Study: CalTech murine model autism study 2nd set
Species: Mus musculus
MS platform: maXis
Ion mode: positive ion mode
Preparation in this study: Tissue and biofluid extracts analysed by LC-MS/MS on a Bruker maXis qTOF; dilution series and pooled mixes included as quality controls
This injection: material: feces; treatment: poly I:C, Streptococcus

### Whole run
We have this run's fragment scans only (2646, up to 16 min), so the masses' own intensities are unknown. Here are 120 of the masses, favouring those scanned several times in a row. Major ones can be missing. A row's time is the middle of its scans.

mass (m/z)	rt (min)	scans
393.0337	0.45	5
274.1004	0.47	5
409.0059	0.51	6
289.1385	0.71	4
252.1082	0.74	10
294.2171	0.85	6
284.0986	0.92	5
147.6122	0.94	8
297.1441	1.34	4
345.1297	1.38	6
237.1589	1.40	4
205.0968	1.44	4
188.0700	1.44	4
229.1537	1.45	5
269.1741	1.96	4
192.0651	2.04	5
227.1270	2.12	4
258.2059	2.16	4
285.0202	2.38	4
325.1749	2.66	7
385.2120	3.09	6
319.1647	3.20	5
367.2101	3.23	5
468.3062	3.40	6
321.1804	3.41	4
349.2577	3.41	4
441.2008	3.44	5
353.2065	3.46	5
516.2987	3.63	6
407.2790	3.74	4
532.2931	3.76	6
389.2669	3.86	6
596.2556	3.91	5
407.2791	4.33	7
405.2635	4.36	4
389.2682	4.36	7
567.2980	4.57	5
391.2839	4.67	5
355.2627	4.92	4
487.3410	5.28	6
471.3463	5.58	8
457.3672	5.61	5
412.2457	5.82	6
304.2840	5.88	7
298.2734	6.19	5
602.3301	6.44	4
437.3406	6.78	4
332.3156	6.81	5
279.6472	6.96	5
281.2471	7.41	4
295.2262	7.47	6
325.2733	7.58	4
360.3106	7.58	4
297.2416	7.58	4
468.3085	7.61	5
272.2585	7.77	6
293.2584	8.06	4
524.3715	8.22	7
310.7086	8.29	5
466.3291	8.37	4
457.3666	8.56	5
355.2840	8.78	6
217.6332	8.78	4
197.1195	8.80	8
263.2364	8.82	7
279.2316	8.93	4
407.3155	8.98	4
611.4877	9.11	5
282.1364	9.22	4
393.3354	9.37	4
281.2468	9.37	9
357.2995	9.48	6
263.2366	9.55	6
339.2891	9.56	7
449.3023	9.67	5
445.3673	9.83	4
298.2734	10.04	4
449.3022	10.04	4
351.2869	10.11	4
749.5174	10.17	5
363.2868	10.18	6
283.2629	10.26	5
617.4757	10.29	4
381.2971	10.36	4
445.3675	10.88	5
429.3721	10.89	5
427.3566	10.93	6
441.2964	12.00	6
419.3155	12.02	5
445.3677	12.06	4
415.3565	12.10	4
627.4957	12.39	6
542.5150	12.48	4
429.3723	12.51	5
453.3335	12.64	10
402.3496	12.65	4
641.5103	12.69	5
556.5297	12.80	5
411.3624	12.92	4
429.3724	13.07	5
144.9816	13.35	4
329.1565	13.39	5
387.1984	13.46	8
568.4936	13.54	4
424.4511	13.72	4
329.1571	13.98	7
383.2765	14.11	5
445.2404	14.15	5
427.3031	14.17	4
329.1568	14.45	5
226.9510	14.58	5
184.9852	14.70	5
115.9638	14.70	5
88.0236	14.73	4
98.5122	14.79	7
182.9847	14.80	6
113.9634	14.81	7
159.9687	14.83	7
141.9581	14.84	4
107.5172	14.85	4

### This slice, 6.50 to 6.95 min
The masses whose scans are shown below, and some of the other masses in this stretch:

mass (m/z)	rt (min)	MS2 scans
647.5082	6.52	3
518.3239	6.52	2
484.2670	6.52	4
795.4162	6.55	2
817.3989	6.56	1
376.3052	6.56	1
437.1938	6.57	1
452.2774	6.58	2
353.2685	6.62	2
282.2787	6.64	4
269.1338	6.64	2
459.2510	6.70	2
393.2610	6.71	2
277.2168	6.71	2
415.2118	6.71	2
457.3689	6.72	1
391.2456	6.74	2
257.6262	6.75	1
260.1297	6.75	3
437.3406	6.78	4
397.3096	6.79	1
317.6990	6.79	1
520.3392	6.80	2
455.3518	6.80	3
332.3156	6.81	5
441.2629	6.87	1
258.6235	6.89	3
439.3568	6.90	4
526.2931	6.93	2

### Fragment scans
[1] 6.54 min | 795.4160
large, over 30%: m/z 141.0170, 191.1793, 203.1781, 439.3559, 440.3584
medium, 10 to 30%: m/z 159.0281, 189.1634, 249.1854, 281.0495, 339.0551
Tentatively Betavulgaroside IV, CC1(C)CCC2(C(=O)O)CCC3(C)C(=CCC4C5(C)CCC(OC6OC(C(=O)O)C(O)C(OC(OCC(=O)O)C(O)C(=O)O)C6O)C(C)(C)C5CCC43C)C2C1 or a related isomer (C41H62O15, [M+H]+).
Peak assignments: 439.3559: C30H47O2+; 339.0551: C11H15O12+; 281.0495: C9H13O10+; 249.1854: C16H25O2+; 191.1793: C14H23+; 189.1634: C14H21+; 159.0281: C6H7O5+; 141.0170: C6H5O4+

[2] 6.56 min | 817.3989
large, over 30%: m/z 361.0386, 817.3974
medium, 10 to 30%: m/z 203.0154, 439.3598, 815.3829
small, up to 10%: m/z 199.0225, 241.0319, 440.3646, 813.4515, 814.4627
Elutes with scan 1, and together they fit one molecule, C41H62O15, as [M+H]+ there and [M+Na]+ here. That would make the ion C41H62NaO15+.
Possible structures for C41H62O15 [M+Na]+ (probability): 38% Betavulgaroside IV, CC1(C)CCC2(C(=O)O)CCC3(C)C(=CCC4C5(C)CCC(OC6OC(C(=O)O)C(O)C(OC(OCC(=O)O)C(O)C(=O)O)C6O)C(C)(C)C5CCC43C)C2C1; 62% none of these
Peak assignments: 817.3974: precursor; 440.3646: C30H48O2+•; 241.0319: C8H10NaO7+; 203.0154: C5H8NaO7+; 199.0225: C8H7O6+

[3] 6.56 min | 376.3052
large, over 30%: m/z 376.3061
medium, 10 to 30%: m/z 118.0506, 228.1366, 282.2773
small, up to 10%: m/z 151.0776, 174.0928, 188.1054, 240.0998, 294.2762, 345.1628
Best ion formula, uncertain: C20H42NO5+.

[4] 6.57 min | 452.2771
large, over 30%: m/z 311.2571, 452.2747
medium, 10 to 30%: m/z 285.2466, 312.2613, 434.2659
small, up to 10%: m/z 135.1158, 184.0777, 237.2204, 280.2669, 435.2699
Best ion formula, uncertain: C21H43NO7P+. Likely class: Glycerophospholipids.
Peak assignments: 452.2747: precursor; 434.2659: C21H41NO6P+ loss of H2O; 311.2571: C19H35O3+; 237.2204: C16H29O+; 135.1158: C10H15+

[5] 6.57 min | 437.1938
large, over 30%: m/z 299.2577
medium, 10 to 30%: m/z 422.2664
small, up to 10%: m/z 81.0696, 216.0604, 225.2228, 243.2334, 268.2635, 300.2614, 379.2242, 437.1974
Best ion formula, uncertain: C24H30NaO6+. Another ion of the same compound would help confirm this. Much of the strong signal is not assigned to this ion.

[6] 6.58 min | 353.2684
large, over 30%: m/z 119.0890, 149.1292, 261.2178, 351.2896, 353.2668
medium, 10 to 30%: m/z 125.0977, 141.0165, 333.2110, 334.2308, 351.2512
Composition C21H37O4+; not identified further. This scan alone may not settle the call. Much of the strong signal is not assigned to this ion.

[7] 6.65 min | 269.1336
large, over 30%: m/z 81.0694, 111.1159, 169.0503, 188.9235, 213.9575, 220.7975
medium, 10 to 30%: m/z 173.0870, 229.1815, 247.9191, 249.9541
By mass alone: 81.0694 C6H9+.

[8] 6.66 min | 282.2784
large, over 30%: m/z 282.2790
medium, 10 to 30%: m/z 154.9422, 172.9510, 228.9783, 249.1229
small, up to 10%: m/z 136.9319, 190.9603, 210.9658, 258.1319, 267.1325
Best ion formula, uncertain: C18H36NO+. This scan alone may not settle the call.

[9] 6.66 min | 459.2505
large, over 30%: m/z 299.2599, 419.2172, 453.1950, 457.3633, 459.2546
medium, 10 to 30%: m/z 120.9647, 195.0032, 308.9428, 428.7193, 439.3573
No annotation.

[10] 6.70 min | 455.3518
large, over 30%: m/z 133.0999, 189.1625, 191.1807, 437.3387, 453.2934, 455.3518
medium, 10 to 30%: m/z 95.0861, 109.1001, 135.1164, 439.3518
Likely formula C30H46O3 ([M+H]+, ion C30H47O3+).

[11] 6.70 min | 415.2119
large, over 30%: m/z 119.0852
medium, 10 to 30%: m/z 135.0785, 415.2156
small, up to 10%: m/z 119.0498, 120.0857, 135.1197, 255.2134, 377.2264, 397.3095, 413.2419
Best ion formula, uncertain: C24H31O6+.
Peak assignments: 415.2156: precursor; 119.0852: C9H11+; 119.0498: C8H7O+

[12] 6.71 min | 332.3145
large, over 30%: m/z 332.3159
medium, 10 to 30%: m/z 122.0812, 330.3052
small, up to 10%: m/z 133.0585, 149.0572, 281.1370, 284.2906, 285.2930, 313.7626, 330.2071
Best ion formula, uncertain: C19H42NO3+. This scan alone may not settle the call.

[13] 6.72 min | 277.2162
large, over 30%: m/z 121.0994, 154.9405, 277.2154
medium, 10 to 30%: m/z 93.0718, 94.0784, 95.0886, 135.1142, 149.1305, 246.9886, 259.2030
Composition C18H29O2+; not identified further. This scan alone may not settle the call. Much of the strong signal is not assigned to this ion.

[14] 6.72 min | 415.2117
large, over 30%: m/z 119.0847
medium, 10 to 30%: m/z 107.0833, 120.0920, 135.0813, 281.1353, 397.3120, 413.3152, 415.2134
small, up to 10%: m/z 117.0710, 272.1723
Composition C24H31O6+; not identified further.
Peak assignments: 415.2134: precursor; 119.0847: C9H11+

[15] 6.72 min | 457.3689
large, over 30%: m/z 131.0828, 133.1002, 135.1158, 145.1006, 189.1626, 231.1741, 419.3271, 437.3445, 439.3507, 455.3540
By mass alone: 145.1006 C11H13+.

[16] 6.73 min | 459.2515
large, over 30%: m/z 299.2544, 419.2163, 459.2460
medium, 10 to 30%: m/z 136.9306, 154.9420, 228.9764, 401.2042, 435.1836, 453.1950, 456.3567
No confident match or formula.

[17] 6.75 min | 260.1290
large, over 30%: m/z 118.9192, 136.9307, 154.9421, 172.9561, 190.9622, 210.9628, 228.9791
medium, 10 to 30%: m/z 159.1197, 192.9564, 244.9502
Reads as inorganic or metal-containing ion. This scan alone may not settle the call.

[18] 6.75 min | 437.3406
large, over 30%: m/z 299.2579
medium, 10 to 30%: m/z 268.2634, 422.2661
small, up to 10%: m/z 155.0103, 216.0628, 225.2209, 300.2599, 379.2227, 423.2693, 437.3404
Best ion formula, uncertain: C30H45O2+. This scan alone may not settle the call. Much of the strong signal is not assigned to this ion.

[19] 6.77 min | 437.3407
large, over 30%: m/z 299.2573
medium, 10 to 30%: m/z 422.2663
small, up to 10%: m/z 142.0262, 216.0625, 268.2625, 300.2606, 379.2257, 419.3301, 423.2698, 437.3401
Best ion formula, uncertain: C30H45O2+. This scan alone may not settle the call. Much of the strong signal is not assigned to this ion.

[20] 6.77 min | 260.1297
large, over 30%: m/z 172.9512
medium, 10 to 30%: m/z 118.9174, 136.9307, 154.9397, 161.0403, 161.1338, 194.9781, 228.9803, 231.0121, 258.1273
Reads as inorganic or metal-containing ion. This scan alone may not settle the call.

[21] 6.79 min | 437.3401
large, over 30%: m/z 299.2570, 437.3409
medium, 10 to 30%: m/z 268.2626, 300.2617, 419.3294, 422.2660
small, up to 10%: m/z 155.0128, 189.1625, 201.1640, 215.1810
Best ion formula, uncertain: C30H45O2+. This scan alone may not settle the call. Much of the strong signal is not assigned to this ion.

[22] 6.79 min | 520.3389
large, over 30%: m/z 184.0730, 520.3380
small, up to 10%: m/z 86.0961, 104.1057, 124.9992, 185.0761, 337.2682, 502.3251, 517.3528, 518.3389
Likely formula C26H50NO7P ([M+H]+, ion C26H51NO7P+). Likely class: Glycerophospholipids.
Peak assignments: 520.3380: precursor; 184.0730: C5H15NO4P+; 124.9992: C2H6O4P+

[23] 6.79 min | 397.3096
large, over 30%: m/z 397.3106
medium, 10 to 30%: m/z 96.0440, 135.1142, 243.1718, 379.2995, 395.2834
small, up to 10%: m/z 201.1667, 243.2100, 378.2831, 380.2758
Composition C27H41O2+; not identified further. This scan alone may not settle the call.

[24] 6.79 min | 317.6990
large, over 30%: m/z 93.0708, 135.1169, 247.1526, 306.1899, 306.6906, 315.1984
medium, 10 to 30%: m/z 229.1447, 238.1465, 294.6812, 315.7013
Unassigned.

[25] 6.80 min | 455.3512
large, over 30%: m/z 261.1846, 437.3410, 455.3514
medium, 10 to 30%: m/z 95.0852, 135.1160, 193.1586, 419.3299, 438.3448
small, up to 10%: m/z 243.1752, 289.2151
Composition C30H47O3+; not identified further. Likely class: Prenol lipids.
Peak assignments: 455.3514: precursor; 437.3410: C30H45O2+ loss of H2O; 419.3299: C30H43O+ loss of 2 H2O; 289.2151: C19H29O2+; 261.1846: C17H25O2+; 193.1586: C13H21O+; 135.1160: C10H15+; 95.0852: C7H11+

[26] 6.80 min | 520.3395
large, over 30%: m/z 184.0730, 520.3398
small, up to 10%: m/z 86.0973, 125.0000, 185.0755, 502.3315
Probably LPC 18:2, C26H50NO7P, as [M+H]+.
Peak assignments: 520.3398: precursor; 184.0730: C5H15NO4P+; 125.0000: C2H6O4P+

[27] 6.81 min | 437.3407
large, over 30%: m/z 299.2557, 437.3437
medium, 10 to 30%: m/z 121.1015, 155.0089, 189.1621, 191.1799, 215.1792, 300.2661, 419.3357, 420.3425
By mass alone: 121.1015 C9H13+.

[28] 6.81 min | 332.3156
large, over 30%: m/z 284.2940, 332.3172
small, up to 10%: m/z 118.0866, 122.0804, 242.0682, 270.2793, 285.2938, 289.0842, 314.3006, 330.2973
Composition C19H42NO3+; not identified further. This scan alone may not settle the call.
Peak assignments: 332.3172: precursor; 284.2940: C18H38NO+ loss of CH4O2; 270.2793: C17H36NO+ loss of C2H6O2; 122.0804: C4H12NO3+; 118.0866: C5H12NO2+

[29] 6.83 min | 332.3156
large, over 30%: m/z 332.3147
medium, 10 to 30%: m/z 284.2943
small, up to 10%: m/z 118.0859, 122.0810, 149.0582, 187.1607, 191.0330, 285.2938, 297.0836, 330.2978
Best ion formula, uncertain: C19H42NO3+.
Peak assignments: 332.3147: precursor; 284.2943: C18H38NO+ loss of CH4O2; 122.0810: C4H12NO3+; 118.0859: C5H12NO2+

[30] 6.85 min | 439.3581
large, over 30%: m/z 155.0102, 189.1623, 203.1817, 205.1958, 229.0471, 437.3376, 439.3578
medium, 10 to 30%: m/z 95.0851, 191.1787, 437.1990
Best ion formula, uncertain: C30H47O2+. This scan alone may not settle the call.

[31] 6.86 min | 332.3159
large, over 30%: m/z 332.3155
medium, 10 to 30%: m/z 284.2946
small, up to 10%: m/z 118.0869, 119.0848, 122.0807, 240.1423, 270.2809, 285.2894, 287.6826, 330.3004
Best ion formula, uncertain: C19H42NO3+.
Peak assignments: 332.3155: precursor; 284.2946: C18H38NO+ loss of CH4O2; 122.0807: C4H12NO3+; 119.0848: C9H11+; 118.0869: C5H12NO2+

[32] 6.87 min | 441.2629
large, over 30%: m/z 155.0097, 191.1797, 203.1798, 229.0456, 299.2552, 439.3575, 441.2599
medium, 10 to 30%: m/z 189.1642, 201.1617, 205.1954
Best ion formula, uncertain: C20H42O8P+. This scan alone may not settle the call.

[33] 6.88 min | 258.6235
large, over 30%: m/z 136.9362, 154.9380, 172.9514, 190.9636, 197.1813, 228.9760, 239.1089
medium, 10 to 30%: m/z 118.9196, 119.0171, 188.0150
Reads as inorganic or metal-containing ion. This scan alone may not settle the call.

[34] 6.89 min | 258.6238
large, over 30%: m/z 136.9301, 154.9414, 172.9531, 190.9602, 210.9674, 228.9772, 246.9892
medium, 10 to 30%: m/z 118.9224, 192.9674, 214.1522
Reads as inorganic or metal-containing ion.

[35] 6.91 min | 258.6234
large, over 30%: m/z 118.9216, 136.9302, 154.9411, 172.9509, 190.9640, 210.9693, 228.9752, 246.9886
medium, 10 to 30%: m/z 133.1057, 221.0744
Reads as inorganic or metal-containing ion. This scan alone may not settle the call.

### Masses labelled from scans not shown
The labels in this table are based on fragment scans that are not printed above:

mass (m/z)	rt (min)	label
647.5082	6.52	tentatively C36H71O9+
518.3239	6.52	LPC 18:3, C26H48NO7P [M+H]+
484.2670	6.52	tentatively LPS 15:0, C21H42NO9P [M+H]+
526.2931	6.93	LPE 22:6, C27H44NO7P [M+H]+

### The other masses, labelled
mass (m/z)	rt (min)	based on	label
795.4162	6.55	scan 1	tentatively Betavulgaroside IV or an isomer, C41H62O15 [M+H]+
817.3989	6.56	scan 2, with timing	probably [M+Na]+ of the molecule that gives 795.4162 (tentatively Betavulgaroside IV or an isomer)
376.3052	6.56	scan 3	tentatively C20H42NO5+
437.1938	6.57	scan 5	tentatively C24H30NaO6+ (the spectrum may be mixed)
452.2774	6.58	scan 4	tentatively C21H43NO7P+
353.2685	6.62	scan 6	probably C21H37O4+ (the spectrum may be mixed)
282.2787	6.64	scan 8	tentatively C18H36NO+
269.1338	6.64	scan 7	unknown
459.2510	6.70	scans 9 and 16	unknown
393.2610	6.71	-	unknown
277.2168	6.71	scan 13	probably C18H29O2+ (the spectrum may be mixed)
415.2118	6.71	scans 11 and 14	tentatively C24H31O6+
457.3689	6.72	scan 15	unknown
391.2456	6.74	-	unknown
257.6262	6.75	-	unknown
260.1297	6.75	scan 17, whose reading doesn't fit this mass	unknown
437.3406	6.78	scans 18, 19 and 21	tentatively C30H45O2+ (the spectrum may be mixed)
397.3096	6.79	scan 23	probably C27H41O2+
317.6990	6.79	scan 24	unknown
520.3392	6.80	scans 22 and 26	likely LPC 18:2, C26H50NO7P [M+H]+
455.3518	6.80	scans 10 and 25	probably C30H46O3 [M+H]+
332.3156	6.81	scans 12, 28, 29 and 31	tentatively C19H42NO3+
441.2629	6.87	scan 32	tentatively C20H42O8P+
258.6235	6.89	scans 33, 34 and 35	probably an inorganic or metal-containing ion
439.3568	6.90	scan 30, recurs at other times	tentatively C30H47O2+ (perhaps background, or a peak's tail)

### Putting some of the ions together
- At 6.55 min, 2 masses probably come from one molecule, tentatively Betavulgaroside IV or an isomer (C41H62O15): 795.4162 [M+H]+ and 817.3989 [M+Na]+.